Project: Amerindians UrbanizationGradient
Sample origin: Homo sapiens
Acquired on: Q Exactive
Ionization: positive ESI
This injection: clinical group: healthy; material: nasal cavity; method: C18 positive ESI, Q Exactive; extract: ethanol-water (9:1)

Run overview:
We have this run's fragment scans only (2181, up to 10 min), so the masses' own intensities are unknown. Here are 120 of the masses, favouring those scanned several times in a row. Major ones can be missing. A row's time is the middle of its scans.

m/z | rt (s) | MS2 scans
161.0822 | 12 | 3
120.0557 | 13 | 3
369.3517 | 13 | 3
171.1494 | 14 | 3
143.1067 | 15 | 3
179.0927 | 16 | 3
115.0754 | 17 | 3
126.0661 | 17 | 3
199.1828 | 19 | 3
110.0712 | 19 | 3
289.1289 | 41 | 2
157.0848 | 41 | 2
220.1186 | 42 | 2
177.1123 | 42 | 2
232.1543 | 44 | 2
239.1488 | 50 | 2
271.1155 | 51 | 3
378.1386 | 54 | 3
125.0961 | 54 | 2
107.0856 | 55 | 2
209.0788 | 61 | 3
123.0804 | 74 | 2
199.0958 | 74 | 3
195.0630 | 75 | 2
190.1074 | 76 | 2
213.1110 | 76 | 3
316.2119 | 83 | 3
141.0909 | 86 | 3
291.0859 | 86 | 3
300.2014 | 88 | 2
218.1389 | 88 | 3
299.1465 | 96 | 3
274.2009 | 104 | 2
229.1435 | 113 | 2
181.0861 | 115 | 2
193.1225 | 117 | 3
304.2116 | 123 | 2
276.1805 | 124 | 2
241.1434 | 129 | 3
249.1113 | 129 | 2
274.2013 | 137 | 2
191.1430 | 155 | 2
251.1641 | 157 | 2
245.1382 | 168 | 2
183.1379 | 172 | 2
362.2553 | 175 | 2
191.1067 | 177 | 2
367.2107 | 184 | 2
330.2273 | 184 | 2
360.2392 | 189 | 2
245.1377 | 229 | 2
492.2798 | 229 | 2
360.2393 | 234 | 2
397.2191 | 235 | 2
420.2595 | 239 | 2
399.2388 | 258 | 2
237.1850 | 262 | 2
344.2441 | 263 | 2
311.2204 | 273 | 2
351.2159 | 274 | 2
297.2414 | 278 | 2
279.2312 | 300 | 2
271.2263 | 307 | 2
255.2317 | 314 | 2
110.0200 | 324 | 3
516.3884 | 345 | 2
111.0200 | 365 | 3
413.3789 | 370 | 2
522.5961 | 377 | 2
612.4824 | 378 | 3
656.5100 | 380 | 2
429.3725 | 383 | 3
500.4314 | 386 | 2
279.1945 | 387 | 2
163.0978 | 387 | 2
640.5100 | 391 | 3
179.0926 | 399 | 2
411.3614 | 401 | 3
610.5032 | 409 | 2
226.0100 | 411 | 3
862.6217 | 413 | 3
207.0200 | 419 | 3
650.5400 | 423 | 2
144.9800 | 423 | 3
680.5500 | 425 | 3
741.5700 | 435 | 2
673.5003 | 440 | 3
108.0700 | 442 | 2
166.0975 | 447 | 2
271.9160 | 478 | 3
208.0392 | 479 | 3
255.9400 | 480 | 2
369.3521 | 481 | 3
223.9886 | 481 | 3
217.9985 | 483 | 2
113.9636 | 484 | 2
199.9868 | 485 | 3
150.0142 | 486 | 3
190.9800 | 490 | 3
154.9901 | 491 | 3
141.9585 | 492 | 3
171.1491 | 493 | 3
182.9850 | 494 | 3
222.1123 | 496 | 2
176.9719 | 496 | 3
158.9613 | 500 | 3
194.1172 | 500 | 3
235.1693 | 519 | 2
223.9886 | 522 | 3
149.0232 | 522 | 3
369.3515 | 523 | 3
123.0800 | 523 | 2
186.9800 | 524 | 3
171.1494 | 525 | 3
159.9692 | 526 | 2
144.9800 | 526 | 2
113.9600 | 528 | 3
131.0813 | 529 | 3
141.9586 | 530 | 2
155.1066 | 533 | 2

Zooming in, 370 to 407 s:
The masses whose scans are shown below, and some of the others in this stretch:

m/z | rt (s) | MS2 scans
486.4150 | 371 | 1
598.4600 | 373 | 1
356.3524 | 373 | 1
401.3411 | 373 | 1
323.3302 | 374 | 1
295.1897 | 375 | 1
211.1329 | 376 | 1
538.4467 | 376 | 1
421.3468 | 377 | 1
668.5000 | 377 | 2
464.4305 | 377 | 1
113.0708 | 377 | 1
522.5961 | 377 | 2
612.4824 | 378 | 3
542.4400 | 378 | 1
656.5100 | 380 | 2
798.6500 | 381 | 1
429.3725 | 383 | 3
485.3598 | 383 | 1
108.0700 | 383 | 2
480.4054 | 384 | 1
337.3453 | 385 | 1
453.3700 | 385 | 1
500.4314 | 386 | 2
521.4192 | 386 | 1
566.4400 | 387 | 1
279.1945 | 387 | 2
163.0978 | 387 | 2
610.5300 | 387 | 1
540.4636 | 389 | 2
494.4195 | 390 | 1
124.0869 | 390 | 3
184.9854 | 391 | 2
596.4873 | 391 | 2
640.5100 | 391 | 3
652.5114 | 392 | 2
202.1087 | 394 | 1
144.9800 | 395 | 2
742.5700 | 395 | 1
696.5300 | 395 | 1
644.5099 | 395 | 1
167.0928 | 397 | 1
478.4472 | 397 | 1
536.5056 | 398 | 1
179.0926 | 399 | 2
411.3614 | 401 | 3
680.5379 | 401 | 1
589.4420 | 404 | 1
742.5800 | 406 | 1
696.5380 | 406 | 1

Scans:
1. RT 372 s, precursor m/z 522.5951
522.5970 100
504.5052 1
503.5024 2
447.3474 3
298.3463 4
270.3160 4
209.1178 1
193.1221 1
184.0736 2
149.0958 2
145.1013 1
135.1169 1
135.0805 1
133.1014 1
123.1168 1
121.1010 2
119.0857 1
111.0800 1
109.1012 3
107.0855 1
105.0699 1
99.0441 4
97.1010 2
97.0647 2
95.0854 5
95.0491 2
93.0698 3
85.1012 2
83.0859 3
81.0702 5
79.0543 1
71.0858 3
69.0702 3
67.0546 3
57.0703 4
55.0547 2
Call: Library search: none. Candidate ion formulas, none certain: C36H76N+, score 0.36. Small ions: 145.1013 C11H13+, 135.1169 C10H15+, 123.1168 C9H15+, 119.0857 C9H11+, 109.1012 C8H13+, 107.0855 C8H11+, 105.0699 C8H9+, 97.1010 C7H13+, 95.0854 C7H11+, 93.0698 C7H9+, 85.1012 C6H13+, 83.0859 C6H11+, 81.0702 C6H9+, 79.0543 C6H7+, 71.0858 C5H11+, 69.0702 C5H9+, 67.0546 C5H7+, 57.0703 C4H9+, 55.0547 C4H7+.

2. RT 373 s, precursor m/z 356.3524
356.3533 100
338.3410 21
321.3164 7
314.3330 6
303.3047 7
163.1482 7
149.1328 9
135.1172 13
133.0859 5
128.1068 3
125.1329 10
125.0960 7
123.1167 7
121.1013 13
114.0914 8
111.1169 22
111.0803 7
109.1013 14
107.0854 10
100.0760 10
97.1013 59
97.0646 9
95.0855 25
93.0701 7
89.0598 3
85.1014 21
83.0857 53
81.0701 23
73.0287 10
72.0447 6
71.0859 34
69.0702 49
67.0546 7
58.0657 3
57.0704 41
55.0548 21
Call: Composition C22H46NO2+; not identified further. Class: Fatty Acyls.
Peak assignments:
- 356.3533: precursor
- 338.3410: C22H44NO+ (H2O lost)
- 321.3164: C22H41O+ (H2O + NH3 lost)
- 303.3047: C22H39+ (2 H2O + NH3 lost)
- 163.1482: C12H19+
- 149.1328: C11H17+
- 135.1172: C10H15+
- 128.1068: C7H14NO+
- 125.1329: C9H17+
- 123.1167: C9H15+
- 114.0914: C6H12NO+
- 111.1169: C8H15+
- 111.0803: C7H11O+
- 109.1013: C8H13+
- 107.0854: C8H11+
- 100.0760: C5H10NO+
- 97.1013: C7H13+
- 97.0646: C6H9O+
- 95.0855: C7H11+
- 93.0701: C7H9+
- 85.1014: C6H13+
- 83.0857: C6H11+
- 81.0701: C6H9+
- 73.0287: C3H5O2+
- 72.0447: C3H6NO+
- 71.0859: C5H11+
- 69.0702: C5H9+
- 67.0546: C5H7+
- 58.0657: C3H8N+
- 57.0704: C4H9+
- 55.0548: C4H7+

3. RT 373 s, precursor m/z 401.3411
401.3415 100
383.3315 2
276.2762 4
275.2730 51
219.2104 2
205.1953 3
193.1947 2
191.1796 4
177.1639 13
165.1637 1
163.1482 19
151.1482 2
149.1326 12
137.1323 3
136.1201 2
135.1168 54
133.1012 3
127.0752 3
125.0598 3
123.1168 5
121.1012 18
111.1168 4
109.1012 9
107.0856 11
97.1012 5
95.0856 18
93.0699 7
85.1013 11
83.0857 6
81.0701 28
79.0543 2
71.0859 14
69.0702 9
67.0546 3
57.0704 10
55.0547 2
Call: Composition C27H45O2+; not identified further.
Peak assignments:
- 401.3415: precursor
- 275.2730: C20H35+
- 205.1953: C15H25+
- 191.1796: C14H23+
- 177.1639: C13H21+
- 163.1482: C12H19+
- 149.1326: C11H17+
- 137.1323: C10H17+
- 135.1168: C10H15+
- 127.0752: C7H11O2+
- 125.0598: C7H9O2+
- 123.1168: C9H15+
- 111.1168: C8H15+
- 109.1012: C8H13+
- 107.0856: C8H11+
- 97.1012: C7H13+
- 95.0856: C7H11+
- 93.0699: C7H9+
- 85.1013: C6H13+
- 83.0857: C6H11+
- 81.0701: C6H9+
- 79.0543: C6H7+
- 71.0859: C5H11+
- 69.0702: C5H9+
- 67.0546: C5H7+
- 57.0704: C4H9+

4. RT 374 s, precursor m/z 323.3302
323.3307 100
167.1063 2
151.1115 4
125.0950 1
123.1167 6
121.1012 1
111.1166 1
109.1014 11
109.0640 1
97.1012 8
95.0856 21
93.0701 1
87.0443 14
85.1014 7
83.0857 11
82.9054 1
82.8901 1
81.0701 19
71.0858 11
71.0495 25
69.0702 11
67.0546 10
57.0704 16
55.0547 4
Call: Composition C22H43O+; not identified further.
Peak assignments:
- 323.3307: precursor
- 123.1167: C9H15+
- 111.1166: C8H15+
- 109.1014: C8H13+
- 97.1012: C7H13+
- 95.0856: C7H11+
- 93.0701: C7H9+
- 85.1014: C6H13+
- 83.0857: C6H11+
- 81.0701: C6H9+
- 71.0858: C5H11+
- 71.0495: C4H7O+
- 69.0702: C5H9+
- 67.0546: C5H7+
- 57.0704: C4H9+
- 55.0547: C4H7+

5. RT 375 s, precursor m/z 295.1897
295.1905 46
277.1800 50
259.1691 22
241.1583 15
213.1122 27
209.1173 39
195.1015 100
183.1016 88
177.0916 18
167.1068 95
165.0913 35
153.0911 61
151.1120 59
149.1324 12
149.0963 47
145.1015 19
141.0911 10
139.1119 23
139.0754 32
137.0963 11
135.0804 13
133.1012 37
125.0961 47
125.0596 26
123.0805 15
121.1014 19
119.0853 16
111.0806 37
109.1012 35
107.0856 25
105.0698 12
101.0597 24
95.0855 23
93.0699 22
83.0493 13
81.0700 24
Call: Composition C17H27O4+; not identified further.
Peak assignments:
- 295.1905: precursor
- 277.1800: C17H25O3+ (H2O lost)
- 259.1691: C17H23O2+ (2 H2O lost)
- 241.1583: C17H21O+ (3 H2O lost)
- 213.1122: C11H17O4+ (C6H10 lost)
- 209.1173: C12H17O3+ (C5H10O lost)
- 195.1015: C11H15O3+
- 183.1016: C10H15O3+
- 177.0916: C11H13O2+
- 167.1068: C10H15O2+
- 165.0913: C10H13O2+
- 153.0911: C9H13O2+
- 151.1120: C10H15O+
- 149.1324: C11H17+
- 149.0963: C10H13O+
- 145.1015: C11H13+
- 141.0911: C8H13O2+
- 139.1119: C9H15O+
- 139.0754: C8H11O2+
- 137.0963: C9H13O+
- 125.0596: C7H9O2+
- 119.0853: C9H11+
- 111.0806: C7H11O+
- 109.1012: C8H13+
- 107.0856: C8H11+
- 105.0698: C8H9+
- 101.0597: C5H9O2+
- 95.0855: C7H11+
- 93.0699: C7H9+
- 83.0493: C5H7O+
- 81.0700: C6H9+

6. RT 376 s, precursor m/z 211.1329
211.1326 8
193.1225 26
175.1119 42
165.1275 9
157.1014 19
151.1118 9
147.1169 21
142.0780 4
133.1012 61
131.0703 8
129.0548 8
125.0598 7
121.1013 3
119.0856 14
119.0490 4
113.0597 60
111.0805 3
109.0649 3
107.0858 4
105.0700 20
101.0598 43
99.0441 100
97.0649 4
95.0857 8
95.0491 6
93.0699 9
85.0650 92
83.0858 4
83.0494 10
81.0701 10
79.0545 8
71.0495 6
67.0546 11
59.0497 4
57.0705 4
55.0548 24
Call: Composition C12H19O3+; not identified further.
Peak assignments:
- 211.1326: precursor
- 193.1225: C12H17O2+ (H2O lost)
- 175.1119: C12H15O+ (2 H2O lost)
- 165.1275: C11H17O+ (CH2O2 lost)
- 157.1014: C12H13+ (3 H2O lost)
- 151.1118: C10H15O+ (C2H4O2 lost)
- 147.1169: C11H15+ (CH2O2 + H2O lost)
- 131.0703: C6H11O3+ (C6H8 lost)
- 129.0548: C6H9O3+ (C6H10 lost)
- 125.0598: C7H9O2+ (C5H10O lost)
- 119.0856: C9H11+ (C3H8O3 lost)
- 113.0597: C6H9O2+ (C6H10O lost)
- 105.0700: C8H9+
- 101.0598: C5H9O2+
- 99.0441: C5H7O2+
- 95.0857: C7H11+
- 95.0491: C6H7O+
- 93.0699: C7H9+
- 85.0650: C5H9O+
- 83.0858: C6H11+
- 83.0494: C5H7O+
- 81.0701: C6H9+
- 79.0545: C6H7+
- 71.0495: C4H7O+
- 67.0546: C5H7+
- 55.0548: C4H7+

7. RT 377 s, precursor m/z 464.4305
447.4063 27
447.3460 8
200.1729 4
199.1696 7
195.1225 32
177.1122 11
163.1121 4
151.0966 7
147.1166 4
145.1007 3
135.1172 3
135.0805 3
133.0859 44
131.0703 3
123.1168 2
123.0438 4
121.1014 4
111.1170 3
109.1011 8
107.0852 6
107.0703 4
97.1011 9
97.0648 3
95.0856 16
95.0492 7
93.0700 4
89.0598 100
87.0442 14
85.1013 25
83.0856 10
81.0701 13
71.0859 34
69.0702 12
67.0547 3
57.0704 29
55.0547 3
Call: C26H58NO5+; most likely C26H54O5 as [M+NH4]+. No structure assigned.
Peak assignments:
- 447.4063: C26H55O5+ (NH3 lost)
- 199.1696: C12H23O2+
- 195.1225: C8H19O5+
- 163.1121: C11H15O+
- 151.0966: C6H15O4+
- 109.1011: C8H13+
- 107.0852: C8H11+
- 107.0703: C4H11O3+
- 97.1011: C7H13+
- 95.0856: C7H11+
- 95.0492: C6H7O+
- 87.0442: C4H7O2+
- 85.1013: C6H13+
- 83.0856: C6H11+
- 81.0701: C6H9+
- 71.0859: C5H11+
- 69.0702: C5H9+
- 57.0704: C4H9+
Possible structures for C26H54O5 [M+NH4]+ (probability):
- 0.46 2-[2-[2-(2-octadecoxyethoxy)ethoxy]ethoxy]ethanol, CCCCCCCCCCCCCCCCCCOCCOCCOCCOCCO
- 0.54 none of these

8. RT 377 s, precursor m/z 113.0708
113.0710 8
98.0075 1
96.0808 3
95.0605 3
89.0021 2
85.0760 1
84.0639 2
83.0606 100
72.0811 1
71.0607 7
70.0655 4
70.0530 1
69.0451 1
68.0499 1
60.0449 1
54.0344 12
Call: Composition C5H9N2O+; not identified further.
Peak assignments:
- 113.0710: precursor
- 83.0606: C4H7N2+ (CH2O lost)
- 71.0607: C3H7N2+ (C2H2O lost)
- 54.0344: C3H4N+ (C2H5NO lost)
Possible structures for C5H8N2O [M+H]+ (probability):
- 0.24 2H-pyrimidin-1-ylmethanol, OCN1C=CC=NC1
- 0.03 N#CCCN1COC1 (in silico)
- 0.73 none of these

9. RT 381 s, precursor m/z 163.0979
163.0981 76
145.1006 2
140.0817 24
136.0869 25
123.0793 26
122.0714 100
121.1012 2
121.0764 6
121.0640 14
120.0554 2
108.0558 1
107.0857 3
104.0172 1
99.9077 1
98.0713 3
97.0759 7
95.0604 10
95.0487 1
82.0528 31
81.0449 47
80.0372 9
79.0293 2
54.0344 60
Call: Composition C8H11N4+; not identified further.
Peak assignments:
- 163.0981: precursor
- 136.0869: C7H10N3+ (HCN lost)
- 122.0714: C6H8N3+ (C2H3N lost)
- 121.0764: C7H9N2+ (CH2N2 lost)
- 121.0640: C6H7N3+•
- 97.0759: C5H9N2+ (C3H2N2 lost)
- 95.0604: C5H7N2+ (C3H4N2 lost)
- 81.0449: C4H5N2+ (C4H6N2 lost)
- 54.0344: C3H4N+

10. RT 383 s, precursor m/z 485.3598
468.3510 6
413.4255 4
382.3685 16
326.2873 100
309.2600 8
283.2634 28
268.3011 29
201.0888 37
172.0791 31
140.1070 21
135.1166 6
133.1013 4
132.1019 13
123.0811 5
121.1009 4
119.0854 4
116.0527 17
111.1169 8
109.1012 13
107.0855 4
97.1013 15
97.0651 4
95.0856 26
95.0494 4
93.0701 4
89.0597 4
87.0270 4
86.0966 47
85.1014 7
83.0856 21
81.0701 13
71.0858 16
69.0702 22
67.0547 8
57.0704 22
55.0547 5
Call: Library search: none. No confident formula. Small ions: 135.1166 C10H15+, 111.1169 C8H15+, 109.1012 C8H13+, 97.1013 C7H13+, 95.0856 C7H11+, 86.0966 C5H12N+, 85.1014 C6H13+, 83.0856 C6H11+, 81.0701 C6H9+, 71.0858 C5H11+, 69.0702 C5H9+, 67.0547 C5H7+, 57.0704 C4H9+. Commonly read as 86.0966 (leucine or isoleucine immonium), though other structures fit.

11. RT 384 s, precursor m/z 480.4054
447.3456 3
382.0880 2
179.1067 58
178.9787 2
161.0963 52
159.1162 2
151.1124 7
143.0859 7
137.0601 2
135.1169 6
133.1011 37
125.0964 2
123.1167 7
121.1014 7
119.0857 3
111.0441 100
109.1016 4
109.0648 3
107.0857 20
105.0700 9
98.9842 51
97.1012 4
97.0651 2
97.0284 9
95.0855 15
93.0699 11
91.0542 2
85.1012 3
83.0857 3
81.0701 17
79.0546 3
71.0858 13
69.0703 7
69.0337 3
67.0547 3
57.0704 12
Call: C29H54NO4+; most likely C29H50O4 as [M+NH4]+. No structure assigned.
Peak assignments:
- 179.1067: C11H15O2+
- 161.0963: C11H13O+
- 151.1124: C10H15O+
- 143.0859: C11H11+
- 135.1169: C10H15+
- 123.1167: C9H15+
- 111.0441: C6H7O2+
- 109.1016: C8H13+
- 107.0857: C8H11+
- 105.0700: C8H9+
- 97.0284: C5H5O2+
- 95.0855: C7H11+
- 93.0699: C7H9+
- 81.0701: C6H9+
- 71.0858: C5H11+
- 69.0703: C5H9+
- 57.0704: C4H9+

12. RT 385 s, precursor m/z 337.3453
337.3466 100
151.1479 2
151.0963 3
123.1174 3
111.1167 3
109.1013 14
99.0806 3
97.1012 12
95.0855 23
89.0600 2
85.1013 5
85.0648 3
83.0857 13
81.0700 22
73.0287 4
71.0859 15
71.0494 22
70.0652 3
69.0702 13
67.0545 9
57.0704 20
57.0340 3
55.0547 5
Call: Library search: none. No confident formula. Small ions: 151.1479 C11H19+, 123.1174 C9H15+, 111.1167 C8H15+, 109.1013 C8H13+, 97.1012 C7H13+, 95.0855 C7H11+, 89.0600 C4H9O2+, 85.1013 C6H13+, 83.0857 C6H11+, 81.0700 C6H9+, 73.0287 C3H5O2+, 71.0859 C5H11+, 70.0652 C4H8N+, 69.0702 C5H9+, 67.0545 C5H7+, 57.0704 C4H9+, 57.0340 C3H5O+, 55.0547 C4H7+.

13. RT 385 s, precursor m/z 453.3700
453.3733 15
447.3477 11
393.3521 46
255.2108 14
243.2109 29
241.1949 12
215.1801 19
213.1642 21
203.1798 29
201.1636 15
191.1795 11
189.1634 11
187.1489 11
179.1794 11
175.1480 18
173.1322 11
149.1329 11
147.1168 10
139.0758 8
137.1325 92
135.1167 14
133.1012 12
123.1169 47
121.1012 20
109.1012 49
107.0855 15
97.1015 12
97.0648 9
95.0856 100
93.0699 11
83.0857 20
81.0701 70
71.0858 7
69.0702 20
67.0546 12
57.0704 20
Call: Composition C31H49O2+; not identified further.
Peak assignments:
- 453.3733: precursor
- 393.3521: C29H45+ (C2H4O2 lost)
- 255.2108: C19H27+
- 243.2109: C18H27+
- 241.1949: C18H25+
- 215.1801: C16H23+
- 213.1642: C16H21+
- 203.1798: C15H23+
- 201.1636: C15H21+
- 191.1795: C14H23+
- 189.1634: C14H21+
- 187.1489: C14H19+
- 179.1794: C13H23+
- 175.1480: C13H19+
- 173.1322: C13H17+
- 149.1329: C11H17+
- 147.1168: C11H15+
- 139.0758: C8H11O2+
- 137.1325: C10H17+
- 135.1167: C10H15+
- 123.1169: C9H15+
- 109.1012: C8H13+
- 107.0855: C8H11+
- 97.1015: C7H13+
- 97.0648: C6H9O+
- 95.0856: C7H11+
- 93.0699: C7H9+
- 83.0857: C6H11+
- 81.0701: C6H9+
- 71.0858: C5H11+
- 69.0702: C5H9+
- 67.0546: C5H7+
- 57.0704: C4H9+

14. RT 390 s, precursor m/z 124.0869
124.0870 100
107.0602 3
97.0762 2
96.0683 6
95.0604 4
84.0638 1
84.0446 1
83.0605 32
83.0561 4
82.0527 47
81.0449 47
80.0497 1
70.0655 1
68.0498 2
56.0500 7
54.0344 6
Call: Composition C6H10N3+; not identified further.
Peak assignments:
- 124.0870: precursor
- 107.0602: C6H7N2+ (NH3 lost)
- 97.0762: C5H9N2+ (HCN lost)
- 95.0604: C5H7N2+ (CH3N lost)
- 83.0605: C4H7N2+ (C2H3N lost)
- 81.0449: C4H5N2+ (C2H5N lost)
- 68.0498: C4H6N+ (C2H4N2 lost)
- 56.0500: C3H6N+ (C3H4N2 lost)
- 54.0344: C3H4N+ (C3H6N2 lost)

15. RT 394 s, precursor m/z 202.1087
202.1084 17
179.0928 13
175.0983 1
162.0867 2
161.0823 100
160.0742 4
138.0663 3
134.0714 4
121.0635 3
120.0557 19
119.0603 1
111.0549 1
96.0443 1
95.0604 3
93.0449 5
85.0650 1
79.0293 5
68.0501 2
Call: Composition C10H12N5+; not identified further.
Peak assignments:
- 202.1084: precursor
- 161.0823: C8H9N4+ (C2H3N lost)
- 120.0557: C6H6N3+ (C4H6N2 lost)
- 93.0449: C5H5N2+
- 79.0293: C4H3N2+

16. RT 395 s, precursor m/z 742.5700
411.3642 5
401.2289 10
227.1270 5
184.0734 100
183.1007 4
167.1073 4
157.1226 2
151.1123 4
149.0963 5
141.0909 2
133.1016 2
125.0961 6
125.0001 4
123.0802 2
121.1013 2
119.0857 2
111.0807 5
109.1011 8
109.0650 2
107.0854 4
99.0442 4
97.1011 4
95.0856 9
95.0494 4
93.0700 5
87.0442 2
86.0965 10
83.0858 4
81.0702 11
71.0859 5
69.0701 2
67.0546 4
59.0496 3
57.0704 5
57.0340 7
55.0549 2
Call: Level 3: PC O-34:3 | C42H80NO7P | [M+H]+.
Peak assignments:
- 227.1270: C12H19O4+
- 184.0734: C5H15NO4P+
- 167.1073: C10H15O2+
- 149.0963: C10H13O+
- 125.0001: C2H6O4P+
- 111.0807: C7H11O+
- 109.1011: C8H13+
- 107.0854: C8H11+
- 99.0442: C5H7O2+
- 97.1011: C7H13+
- 95.0856: C7H11+
- 93.0700: C7H9+
- 86.0965: C5H12N+
- 83.0858: C6H11+
- 81.0702: C6H9+
- 71.0859: C5H11+
- 67.0546: C5H7+
- 57.0704: C4H9+
- 57.0340: C3H5O+

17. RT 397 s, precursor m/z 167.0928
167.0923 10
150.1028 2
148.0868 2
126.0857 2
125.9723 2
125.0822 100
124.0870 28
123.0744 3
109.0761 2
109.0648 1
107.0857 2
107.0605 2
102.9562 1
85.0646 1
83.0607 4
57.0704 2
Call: C7H11N4O+; most likely C7H10N4O as [M+H]+. No structure assigned. Class: Organonitrogen compounds.
Peak assignments:
- 167.0923: precursor
- 125.0822: C5H9N4+ (C2H2O lost)
- 124.0870: C6H10N3+ (HNCO lost)
Possible structures for C7H10N4O [M+H]+ (probability):
- 0.06 CC(=O)Nc1nc(C)nc(C)n1 (in silico)
- 0.05 CC(=O)Nc1nnc(C)c(C)n1 (in silico)
- 0.04 N-[6-(methylamino)pyrimidin-4-yl]acetamide, CNc1cc(NC(C)=O)ncn1
- 0.85 none of these

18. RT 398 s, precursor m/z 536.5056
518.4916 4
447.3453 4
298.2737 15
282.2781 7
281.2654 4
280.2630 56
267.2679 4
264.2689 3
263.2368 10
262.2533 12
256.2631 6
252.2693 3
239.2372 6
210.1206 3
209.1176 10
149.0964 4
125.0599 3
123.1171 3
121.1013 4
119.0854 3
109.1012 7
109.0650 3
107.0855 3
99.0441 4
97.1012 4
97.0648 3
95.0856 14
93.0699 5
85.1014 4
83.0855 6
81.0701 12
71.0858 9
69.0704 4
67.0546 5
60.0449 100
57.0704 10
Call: Best formula C34H65NO3 as [M+H]+; not identified further.
Peak assignments:
- 518.4916: C34H64NO2+ (H2O lost)
- 298.2737: C18H36NO2+
- 282.2781: C18H36NO+
- 280.2630: C18H34NO+
- 263.2368: C18H31O+
- 262.2533: C18H32N+
- 256.2631: C16H34NO+
- 239.2372: C16H31O+
- 209.1176: C12H17O3+
- 149.0964: C10H13O+
- 109.1012: C8H13+
- 95.0856: C7H11+
- 93.0699: C7H9+
- 85.1014: C6H13+
- 83.0855: C6H11+
- 81.0701: C6H9+
- 71.0858: C5H11+
- 67.0546: C5H7+
- 60.0449: C2H6NO+
- 57.0704: C4H9+

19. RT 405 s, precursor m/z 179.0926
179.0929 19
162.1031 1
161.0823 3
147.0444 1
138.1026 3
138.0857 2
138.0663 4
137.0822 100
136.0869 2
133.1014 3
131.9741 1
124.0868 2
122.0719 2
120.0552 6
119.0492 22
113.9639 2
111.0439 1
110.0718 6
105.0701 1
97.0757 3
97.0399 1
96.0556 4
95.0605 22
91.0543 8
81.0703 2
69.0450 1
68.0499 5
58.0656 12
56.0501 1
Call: Composition C8H11N4O+; not identified further.
Peak assignments:
- 179.0929: precursor
- 138.0663: C6H8N3O+ (C2H3N lost)
- 137.0822: C6H9N4+ (C2H2O lost)
- 110.0718: C5H8N3+ (C3H3NO lost)
- 95.0605: C5H7N2+ (C3H4N2O lost)
- 68.0499: C4H6N+
- 58.0656: C3H8N+

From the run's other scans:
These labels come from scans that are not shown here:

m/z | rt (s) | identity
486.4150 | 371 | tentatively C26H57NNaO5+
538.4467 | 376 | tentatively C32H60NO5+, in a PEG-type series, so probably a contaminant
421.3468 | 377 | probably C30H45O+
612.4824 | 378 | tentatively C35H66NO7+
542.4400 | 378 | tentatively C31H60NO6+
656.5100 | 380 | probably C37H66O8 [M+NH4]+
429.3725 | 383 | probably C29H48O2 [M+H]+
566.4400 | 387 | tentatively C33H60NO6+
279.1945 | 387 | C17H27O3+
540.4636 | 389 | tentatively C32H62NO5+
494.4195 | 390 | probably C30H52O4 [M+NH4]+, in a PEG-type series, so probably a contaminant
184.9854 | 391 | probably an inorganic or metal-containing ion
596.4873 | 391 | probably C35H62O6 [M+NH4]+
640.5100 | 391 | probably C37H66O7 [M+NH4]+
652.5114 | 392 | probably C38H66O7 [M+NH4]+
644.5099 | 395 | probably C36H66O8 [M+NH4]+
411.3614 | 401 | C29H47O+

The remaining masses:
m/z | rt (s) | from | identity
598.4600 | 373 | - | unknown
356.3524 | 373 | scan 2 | C22H46NO2+
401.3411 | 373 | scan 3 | C27H45O2+
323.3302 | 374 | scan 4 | C22H43O+
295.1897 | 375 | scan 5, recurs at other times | C17H27O4+ (perhaps background, or a peak's tail)
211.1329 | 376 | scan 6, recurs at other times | C12H19O3+ (perhaps background, or a peak's tail)
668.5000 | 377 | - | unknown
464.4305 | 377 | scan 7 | probably C26H54O5 [M+NH4]+
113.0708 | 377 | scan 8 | C5H9N2O+
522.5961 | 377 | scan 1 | unknown
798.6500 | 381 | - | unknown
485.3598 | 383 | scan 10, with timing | probably [M+Na]+ of the molecule that gives 480.4054 (C29H50O4)
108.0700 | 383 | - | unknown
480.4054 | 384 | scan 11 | probably C29H50O4 [M+NH4]+
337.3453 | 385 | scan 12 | unknown
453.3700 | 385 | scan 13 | C31H49O2+
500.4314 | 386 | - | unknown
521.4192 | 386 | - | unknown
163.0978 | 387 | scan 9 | C8H11N4+
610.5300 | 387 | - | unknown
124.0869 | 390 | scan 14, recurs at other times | C6H10N3+ (perhaps background, or a peak's tail)
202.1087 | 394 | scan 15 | C10H12N5+
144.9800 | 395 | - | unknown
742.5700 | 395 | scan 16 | PC O-34:3, C42H80NO7P [M+H]+
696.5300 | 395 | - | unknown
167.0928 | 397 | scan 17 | probably C7H10N4O [M+H]+
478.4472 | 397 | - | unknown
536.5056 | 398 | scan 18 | probably C34H65NO3 [M+H]+
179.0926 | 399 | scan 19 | C8H11N4O+
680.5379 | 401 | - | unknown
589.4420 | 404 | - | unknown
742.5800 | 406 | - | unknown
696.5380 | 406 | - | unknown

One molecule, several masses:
- At 384 s, 2 masses probably come from one molecule, C29H50O4: 480.4054 [M+NH4]+ and 485.3598 [M+Na]+.